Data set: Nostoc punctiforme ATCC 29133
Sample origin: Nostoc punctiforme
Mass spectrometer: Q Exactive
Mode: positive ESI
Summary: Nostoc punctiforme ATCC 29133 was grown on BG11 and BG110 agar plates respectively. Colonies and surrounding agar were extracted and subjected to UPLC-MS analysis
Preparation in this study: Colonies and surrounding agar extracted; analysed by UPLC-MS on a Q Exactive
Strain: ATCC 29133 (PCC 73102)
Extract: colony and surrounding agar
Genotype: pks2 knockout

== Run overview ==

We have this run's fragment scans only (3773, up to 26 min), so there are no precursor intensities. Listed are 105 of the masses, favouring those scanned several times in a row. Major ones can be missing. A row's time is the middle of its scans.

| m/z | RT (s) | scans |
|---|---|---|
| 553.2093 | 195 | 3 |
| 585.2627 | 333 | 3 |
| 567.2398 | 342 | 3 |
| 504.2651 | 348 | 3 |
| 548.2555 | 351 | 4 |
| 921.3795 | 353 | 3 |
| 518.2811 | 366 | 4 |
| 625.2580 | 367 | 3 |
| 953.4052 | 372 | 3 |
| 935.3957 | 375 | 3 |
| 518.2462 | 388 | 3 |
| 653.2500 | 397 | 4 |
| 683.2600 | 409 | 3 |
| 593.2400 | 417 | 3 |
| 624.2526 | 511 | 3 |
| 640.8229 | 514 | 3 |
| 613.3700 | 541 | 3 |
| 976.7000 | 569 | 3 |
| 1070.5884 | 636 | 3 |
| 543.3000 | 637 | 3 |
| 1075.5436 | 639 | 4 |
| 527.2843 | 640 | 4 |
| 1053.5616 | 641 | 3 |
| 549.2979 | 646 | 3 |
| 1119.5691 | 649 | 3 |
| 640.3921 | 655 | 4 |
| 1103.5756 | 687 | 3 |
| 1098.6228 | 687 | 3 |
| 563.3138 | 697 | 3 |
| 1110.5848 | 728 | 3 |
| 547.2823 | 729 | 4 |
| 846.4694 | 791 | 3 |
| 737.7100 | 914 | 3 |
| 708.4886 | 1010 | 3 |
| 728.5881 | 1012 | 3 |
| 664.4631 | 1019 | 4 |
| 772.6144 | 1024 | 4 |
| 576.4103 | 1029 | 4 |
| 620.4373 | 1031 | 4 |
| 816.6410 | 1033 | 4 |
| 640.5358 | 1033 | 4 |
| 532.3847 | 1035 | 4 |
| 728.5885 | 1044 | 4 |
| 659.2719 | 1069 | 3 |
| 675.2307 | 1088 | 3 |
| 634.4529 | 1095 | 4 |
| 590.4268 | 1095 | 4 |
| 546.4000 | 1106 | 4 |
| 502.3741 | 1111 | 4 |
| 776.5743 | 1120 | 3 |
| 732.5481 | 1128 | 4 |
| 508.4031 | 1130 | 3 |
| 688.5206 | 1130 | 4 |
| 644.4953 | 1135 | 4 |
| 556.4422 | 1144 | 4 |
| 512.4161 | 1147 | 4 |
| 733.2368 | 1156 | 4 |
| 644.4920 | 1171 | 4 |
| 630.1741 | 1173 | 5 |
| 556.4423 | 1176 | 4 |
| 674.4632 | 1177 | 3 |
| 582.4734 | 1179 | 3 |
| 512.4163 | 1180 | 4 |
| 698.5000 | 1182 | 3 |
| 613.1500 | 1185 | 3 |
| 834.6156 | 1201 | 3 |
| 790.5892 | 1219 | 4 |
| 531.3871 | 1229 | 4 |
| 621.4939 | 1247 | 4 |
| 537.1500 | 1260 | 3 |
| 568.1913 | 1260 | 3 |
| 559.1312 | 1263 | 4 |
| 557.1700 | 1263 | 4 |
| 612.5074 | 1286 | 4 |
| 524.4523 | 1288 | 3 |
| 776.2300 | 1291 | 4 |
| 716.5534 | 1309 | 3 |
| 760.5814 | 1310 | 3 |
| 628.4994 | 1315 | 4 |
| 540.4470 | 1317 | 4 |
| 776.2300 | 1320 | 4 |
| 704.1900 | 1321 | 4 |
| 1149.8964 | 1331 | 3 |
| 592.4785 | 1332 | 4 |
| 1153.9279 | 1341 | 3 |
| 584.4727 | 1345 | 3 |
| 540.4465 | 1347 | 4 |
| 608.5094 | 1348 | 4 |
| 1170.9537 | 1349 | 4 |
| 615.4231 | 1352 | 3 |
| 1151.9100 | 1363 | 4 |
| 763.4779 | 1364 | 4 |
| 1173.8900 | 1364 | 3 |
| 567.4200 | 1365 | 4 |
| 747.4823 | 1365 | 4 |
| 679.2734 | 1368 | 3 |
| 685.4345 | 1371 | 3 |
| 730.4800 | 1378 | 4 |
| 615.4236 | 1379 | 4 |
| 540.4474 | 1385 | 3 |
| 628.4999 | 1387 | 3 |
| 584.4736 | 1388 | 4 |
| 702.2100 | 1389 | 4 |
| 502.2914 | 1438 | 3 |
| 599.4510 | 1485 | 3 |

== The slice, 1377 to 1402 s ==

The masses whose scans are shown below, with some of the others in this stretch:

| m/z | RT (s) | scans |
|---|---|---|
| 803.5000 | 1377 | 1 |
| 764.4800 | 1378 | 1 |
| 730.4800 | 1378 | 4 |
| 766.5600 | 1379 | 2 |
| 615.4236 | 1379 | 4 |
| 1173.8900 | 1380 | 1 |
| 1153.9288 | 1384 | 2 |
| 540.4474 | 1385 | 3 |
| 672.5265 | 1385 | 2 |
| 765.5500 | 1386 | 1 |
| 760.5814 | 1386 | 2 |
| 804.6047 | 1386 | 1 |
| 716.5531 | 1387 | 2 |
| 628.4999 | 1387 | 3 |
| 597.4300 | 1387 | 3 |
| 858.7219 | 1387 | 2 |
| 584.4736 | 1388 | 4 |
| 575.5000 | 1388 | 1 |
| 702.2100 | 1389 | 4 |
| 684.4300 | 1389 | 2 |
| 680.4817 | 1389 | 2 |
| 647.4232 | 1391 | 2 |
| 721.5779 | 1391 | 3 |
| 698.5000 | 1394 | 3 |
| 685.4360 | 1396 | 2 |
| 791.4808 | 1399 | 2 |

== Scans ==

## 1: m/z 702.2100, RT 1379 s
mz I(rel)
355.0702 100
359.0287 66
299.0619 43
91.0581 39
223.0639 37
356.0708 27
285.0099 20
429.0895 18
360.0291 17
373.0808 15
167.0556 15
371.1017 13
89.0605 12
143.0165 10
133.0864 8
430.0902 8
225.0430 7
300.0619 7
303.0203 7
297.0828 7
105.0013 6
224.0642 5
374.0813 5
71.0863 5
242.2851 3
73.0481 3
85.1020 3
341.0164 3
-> Likely siloxane background ion. (p = 0.95)

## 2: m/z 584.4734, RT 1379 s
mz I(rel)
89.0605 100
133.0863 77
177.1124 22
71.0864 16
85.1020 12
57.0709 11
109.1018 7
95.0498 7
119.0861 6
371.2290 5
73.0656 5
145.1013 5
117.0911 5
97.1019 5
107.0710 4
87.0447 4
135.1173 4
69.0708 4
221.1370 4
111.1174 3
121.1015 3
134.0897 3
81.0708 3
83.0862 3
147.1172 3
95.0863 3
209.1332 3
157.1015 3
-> Peaks explained: 177.1124 C8H17O4+, 133.0863 C6H13O3+, 89.0605 C4H9O2+, 71.0864 C5H11+. Tentatively CCCCCCCCCCCCCCOCCOCCOCCOCCOCCOCCOCCOCCO or a related isomer (C30H62O9, [M+NH4]+). (p = 0.51).
Structure candidates for C30H62O9 [M+NH4]+, most likely first:
  CCCCCCCCCCCCCCOCCOCCOCCOCCOCCOCCOCCOCCO 0.33
  not listed 0.67

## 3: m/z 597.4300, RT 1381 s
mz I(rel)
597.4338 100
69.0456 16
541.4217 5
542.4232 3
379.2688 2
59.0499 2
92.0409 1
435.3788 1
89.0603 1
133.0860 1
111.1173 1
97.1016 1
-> Fragments with one fitting formula: 69.0456 C3H5N2+, 59.0499 C3H7O+.

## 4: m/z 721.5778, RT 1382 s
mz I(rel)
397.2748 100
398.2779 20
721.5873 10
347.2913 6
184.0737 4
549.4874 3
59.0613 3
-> Tentative composition C42H82NaO5S+. Another ion of the same compound would help confirm this. (p = 0.66)

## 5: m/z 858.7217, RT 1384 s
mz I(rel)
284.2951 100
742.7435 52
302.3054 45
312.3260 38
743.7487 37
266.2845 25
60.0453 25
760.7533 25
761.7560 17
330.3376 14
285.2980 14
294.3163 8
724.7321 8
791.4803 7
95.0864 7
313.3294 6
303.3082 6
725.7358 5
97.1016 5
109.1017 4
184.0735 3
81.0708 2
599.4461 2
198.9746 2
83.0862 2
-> Fragments with one fitting formula: 97.1016 C7H13+, 95.0864 C7H11+, 60.0453 C2H6NO+.

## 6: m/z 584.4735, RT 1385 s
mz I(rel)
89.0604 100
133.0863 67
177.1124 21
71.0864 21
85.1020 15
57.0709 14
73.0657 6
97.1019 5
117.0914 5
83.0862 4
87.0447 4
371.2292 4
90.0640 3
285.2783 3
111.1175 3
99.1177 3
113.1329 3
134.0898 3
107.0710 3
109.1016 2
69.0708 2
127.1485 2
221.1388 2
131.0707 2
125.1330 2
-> Assigned product ions: 177.1124 C8H17O4+, 133.0863 C6H13O3+, 89.0604 C4H9O2+. Tentatively CCCCCCCCCCCCCCOCCOCCOCCOCCOCCOCCOCCOCCO or a related isomer (C30H62O9, [M+NH4]+). (p = 0.60)

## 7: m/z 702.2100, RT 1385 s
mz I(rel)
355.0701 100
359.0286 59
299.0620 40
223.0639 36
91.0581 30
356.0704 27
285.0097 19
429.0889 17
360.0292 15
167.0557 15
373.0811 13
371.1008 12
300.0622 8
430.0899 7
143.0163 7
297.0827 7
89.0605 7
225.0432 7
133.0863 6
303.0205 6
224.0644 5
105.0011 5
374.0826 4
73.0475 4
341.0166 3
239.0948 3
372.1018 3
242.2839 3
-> Likely siloxane background ion. (p = 0.95)

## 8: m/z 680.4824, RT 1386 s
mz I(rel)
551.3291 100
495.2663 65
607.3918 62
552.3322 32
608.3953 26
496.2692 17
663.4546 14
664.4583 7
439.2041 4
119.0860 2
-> Assigned ions: 551.3291 C34H48O4P+, 495.2663 C30H40O4P+. [M+NH4]+ of C42H63O4P, probably Tris(2,4-di-tert-butylphenyl)phosphate, CC(C)(C)c1ccc(OP(=O)(Oc2ccc(C(C)(C)C)cc2C(C)(C)C)Oc2ccc(C(C)(C)C)cc2C(C)(C)C)c(C(C)(C)C)c1. (p = 0.80). Class: Organic phosphoric acids and derivatives.
Structure candidates for C42H63O4P [M+NH4]+, most likely first:
  Tris(2,4-di-tert-butylphenyl)phosphate, CC(C)(C)c1ccc(OP(=O)(Oc2ccc(C(C)(C)C)cc2C(C)(C)C)Oc2ccc(C(C)(C)C)cc2C(C)(C)C)c(C(C)(C)C)c1 0.80
  not listed 0.20

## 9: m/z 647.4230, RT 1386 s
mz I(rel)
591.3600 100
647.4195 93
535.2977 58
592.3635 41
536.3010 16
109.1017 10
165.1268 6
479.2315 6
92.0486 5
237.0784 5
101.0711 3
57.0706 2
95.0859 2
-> Mass differences fit C4H8 to 591.3600. Fragments with one fitting formula: 109.1017 C8H13+.

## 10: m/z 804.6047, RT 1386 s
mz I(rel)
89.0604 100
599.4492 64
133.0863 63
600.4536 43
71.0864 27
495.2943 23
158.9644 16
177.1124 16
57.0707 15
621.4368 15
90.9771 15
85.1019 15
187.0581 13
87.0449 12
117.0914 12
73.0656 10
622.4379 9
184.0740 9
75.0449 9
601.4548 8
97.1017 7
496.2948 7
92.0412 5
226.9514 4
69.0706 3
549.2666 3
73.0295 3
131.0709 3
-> Assigned product ions: 177.1124 C8H17O4+, 133.0863 C6H13O3+, 89.0604 C4H9O2+, 85.1019 C6H13+, 71.0864 C5H11+, 57.0707 C4H9+. Likely formula C40H82O14 ([M+NH4]+, ion C40H86NO14+). (p = 0.75).
Structure candidates for C40H82O14 [M+NH4]+, most likely first:
  CCCCCCCCCCCCCCOCCOCCOCCOCCOCCOCCOCCOCCOCCOCCOCCOCCOCCO 0.44
  not listed 0.56

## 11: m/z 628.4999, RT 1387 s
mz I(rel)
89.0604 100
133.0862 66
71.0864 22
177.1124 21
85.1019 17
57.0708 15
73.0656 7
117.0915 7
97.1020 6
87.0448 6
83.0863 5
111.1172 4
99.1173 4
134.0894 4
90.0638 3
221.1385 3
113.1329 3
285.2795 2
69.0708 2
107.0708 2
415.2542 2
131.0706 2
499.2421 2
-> Assigned product ions: 177.1124 C8H17O4+, 133.0862 C6H13O3+, 89.0604 C4H9O2+, 71.0864 C5H11+. Likely formula C32H66O10 ([M+NH4]+, ion C32H70NO10+). (p = 0.98)

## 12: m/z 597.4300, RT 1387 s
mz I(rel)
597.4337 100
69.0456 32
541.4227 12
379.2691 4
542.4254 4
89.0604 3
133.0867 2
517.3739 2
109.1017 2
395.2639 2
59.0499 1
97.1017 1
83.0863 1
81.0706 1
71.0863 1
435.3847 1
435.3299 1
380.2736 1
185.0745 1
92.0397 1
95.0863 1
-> Fragments with one fitting formula: 109.1017 C8H13+, 89.0604 C4H9O2+, 69.0456 C3H5N2+.

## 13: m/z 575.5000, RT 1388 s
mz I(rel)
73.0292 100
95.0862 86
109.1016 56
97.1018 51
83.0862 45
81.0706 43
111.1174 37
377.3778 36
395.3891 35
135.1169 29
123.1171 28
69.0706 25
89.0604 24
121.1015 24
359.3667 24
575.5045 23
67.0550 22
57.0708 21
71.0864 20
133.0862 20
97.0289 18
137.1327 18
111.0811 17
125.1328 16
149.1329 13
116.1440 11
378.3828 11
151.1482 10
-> Fragment formulas: 109.1016 C8H13+, 97.1018 C7H13+, 95.0862 C7H11+, 83.0862 C6H11+, 81.0706 C6H9+, 73.0292 C3H5O2+. Likely formula C37H68O5 ([M+H-H2O]+, ion C37H67O4+). (p = 0.75)

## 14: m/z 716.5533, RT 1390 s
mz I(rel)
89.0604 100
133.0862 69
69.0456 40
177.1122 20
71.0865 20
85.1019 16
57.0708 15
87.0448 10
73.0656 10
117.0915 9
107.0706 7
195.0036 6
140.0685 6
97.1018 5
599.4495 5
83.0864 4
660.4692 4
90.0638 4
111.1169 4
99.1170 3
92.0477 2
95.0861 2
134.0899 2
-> Fragments: 177.1122 C8H17O4+, 133.0862 C6H13O3+, 89.0604 C4H9O2+. Likely formula C36H74O12 ([M+NH4]+, ion C36H78NO12+). (p = 0.75).
Structure candidates for C36H74O12 [M+NH4]+, most likely first:
  CCCCCCCCCCCCCCOCCOCCOCCOCCOCCOCCOCCOCCOCCOCCOCCO 0.19
  not listed 0.81

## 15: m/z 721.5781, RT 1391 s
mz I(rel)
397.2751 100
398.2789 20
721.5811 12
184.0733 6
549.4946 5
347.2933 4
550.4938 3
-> Tentative composition C42H82NaO5S+. Another ion of the same compound would help confirm this. (p = 0.67)

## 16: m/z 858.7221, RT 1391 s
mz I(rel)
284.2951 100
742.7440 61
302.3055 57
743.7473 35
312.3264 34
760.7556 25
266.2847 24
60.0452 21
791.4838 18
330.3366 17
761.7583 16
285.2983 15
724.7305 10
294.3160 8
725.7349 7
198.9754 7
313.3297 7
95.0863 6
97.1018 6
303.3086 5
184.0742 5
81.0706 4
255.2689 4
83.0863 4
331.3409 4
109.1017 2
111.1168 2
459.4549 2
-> Fragments with one fitting formula: 97.1018 C7H13+, 95.0863 C7H11+, 60.0452 C2H6NO+.

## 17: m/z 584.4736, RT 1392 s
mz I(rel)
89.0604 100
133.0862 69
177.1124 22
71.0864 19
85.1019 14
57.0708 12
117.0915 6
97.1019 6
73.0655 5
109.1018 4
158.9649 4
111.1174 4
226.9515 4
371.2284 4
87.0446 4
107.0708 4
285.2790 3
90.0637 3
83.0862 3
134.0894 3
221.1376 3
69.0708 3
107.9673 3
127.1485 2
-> Assigned ions: 177.1124 C8H17O4+, 133.0862 C6H13O3+, 89.0604 C4H9O2+. Tentatively CCCCCCCCCCCCCCOCCOCCOCCOCCOCCOCCOCCOCCO or a related isomer (C30H62O9, [M+NH4]+). (p = 0.51).
Structure candidates for C30H62O9 [M+NH4]+, most likely first:
  CCCCCCCCCCCCCCOCCOCCOCCOCCOCCOCCOCCOCCO 0.34
  not listed 0.66

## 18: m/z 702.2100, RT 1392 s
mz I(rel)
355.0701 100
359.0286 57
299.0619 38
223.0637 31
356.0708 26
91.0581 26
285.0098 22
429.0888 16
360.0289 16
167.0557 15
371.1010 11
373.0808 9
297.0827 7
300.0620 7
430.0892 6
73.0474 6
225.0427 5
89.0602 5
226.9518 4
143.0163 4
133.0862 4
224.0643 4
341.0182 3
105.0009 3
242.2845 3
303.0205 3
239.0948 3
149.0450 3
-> Likely siloxane background ion. (p = 0.95)

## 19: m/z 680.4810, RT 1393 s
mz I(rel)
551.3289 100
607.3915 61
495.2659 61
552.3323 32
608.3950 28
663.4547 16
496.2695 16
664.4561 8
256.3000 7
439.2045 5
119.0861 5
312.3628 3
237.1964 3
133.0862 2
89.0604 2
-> Assigned ions: 663.4547 C42H64O4P+, 607.3915 C38H56O4P+, 551.3289 C34H48O4P+, 495.2659 C30H40O4P+, 439.2045 C26H32O4P+, 256.3000 C17H38N+. [M+NH4]+ of C42H63O4P, probably Tris(2,4-di-tert-butylphenyl)phosphate, CC(C)(C)c1ccc(OP(=O)(Oc2ccc(C(C)(C)C)cc2C(C)(C)C)Oc2ccc(C(C)(C)C)cc2C(C)(C)C)c(C(C)(C)C)c1. (p = 0.79). Class: Organic phosphoric acids and derivatives.
Structure candidates for C42H63O4P [M+NH4]+, most likely first:
  Tris(2,4-di-tert-butylphenyl)phosphate, CC(C)(C)c1ccc(OP(=O)(Oc2ccc(C(C)(C)C)cc2C(C)(C)C)Oc2ccc(C(C)(C)C)cc2C(C)(C)C)c(C(C)(C)C)c1 0.79
  not listed 0.21

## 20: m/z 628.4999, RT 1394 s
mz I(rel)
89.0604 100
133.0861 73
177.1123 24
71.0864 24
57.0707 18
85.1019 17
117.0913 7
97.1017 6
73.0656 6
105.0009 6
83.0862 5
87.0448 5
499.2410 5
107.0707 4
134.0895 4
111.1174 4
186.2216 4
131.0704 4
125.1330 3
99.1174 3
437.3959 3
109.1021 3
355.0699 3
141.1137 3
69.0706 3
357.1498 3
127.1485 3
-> Fragments: 177.1123 C8H17O4+, 133.0861 C6H13O3+, 89.0604 C4H9O2+. Likely formula C32H66O10 ([M+NH4]+, ion C32H70NO10+). (p = 0.97)

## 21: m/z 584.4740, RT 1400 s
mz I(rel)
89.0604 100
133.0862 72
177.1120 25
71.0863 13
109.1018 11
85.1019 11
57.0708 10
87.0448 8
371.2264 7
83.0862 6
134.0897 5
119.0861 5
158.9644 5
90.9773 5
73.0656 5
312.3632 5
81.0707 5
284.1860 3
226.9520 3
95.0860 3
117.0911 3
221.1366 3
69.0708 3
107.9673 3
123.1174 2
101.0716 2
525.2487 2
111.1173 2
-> Assigned product ions: 133.0862 C6H13O3+, 89.0604 C4H9O2+. Tentatively CCCCCCCCCCCCCCOCCOCCOCCOCCOCCOCCOCCOCCO or a related isomer (C30H62O9, [M+NH4]+). (p = 0.51).
Structure candidates for C30H62O9 [M+NH4]+, most likely first:
  CCCCCCCCCCCCCCOCCOCCOCCOCCOCCOCCOCCOCCO 0.34
  not listed 0.66

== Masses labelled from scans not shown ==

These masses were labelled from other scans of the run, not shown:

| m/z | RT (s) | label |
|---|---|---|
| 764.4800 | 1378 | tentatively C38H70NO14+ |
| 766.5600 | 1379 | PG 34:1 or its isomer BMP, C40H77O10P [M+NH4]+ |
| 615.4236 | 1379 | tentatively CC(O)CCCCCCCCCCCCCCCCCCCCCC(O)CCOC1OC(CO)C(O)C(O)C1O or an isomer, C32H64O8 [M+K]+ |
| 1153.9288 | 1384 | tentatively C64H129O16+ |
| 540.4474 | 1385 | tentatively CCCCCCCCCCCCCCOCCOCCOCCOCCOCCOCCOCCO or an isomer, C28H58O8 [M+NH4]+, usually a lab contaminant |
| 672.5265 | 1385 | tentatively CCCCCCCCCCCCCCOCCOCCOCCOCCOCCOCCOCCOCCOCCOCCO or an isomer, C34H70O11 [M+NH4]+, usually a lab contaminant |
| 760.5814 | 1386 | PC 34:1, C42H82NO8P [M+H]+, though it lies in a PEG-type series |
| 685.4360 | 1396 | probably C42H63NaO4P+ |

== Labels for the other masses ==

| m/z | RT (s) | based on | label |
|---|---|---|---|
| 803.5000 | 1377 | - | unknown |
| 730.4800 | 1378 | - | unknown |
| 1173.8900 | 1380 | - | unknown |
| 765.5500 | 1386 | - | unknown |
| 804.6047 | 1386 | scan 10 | probably C40H82O14 [M+NH4]+, in a PEG-type series, so probably a contaminant |
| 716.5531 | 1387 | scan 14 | probably C36H74O12 [M+NH4]+, in a PEG-type series, so probably a contaminant |
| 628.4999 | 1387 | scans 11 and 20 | probably C32H66O10 [M+NH4]+, in a PEG-type series, so probably a contaminant |
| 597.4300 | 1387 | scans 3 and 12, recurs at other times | unknown (perhaps background, or a peak's tail) |
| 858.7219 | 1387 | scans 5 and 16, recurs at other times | unknown (perhaps background, or a peak's tail) |
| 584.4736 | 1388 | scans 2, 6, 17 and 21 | tentatively CCCCCCCCCCCCCCOCCOCCOCCOCCOCCOCCOCCOCCO or an isomer, C30H62O9 [M+NH4]+, usually a lab contaminant |
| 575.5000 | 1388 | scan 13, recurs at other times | probably C37H68O5 [M+H-H2O]+ (perhaps background, or a peak's tail) |
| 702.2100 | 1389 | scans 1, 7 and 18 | probably a siloxane background ion |
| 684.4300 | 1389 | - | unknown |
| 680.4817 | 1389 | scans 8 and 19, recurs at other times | likely Tris(2,4-di-tert-butylphenyl)phosphate, C42H63O4P [M+NH4]+, usually a lab contaminant (perhaps background, or a peak's tail) |
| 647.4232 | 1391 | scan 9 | unknown |
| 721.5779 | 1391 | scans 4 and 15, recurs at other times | tentatively C42H82NaO5S+ (perhaps background, or a peak's tail) |
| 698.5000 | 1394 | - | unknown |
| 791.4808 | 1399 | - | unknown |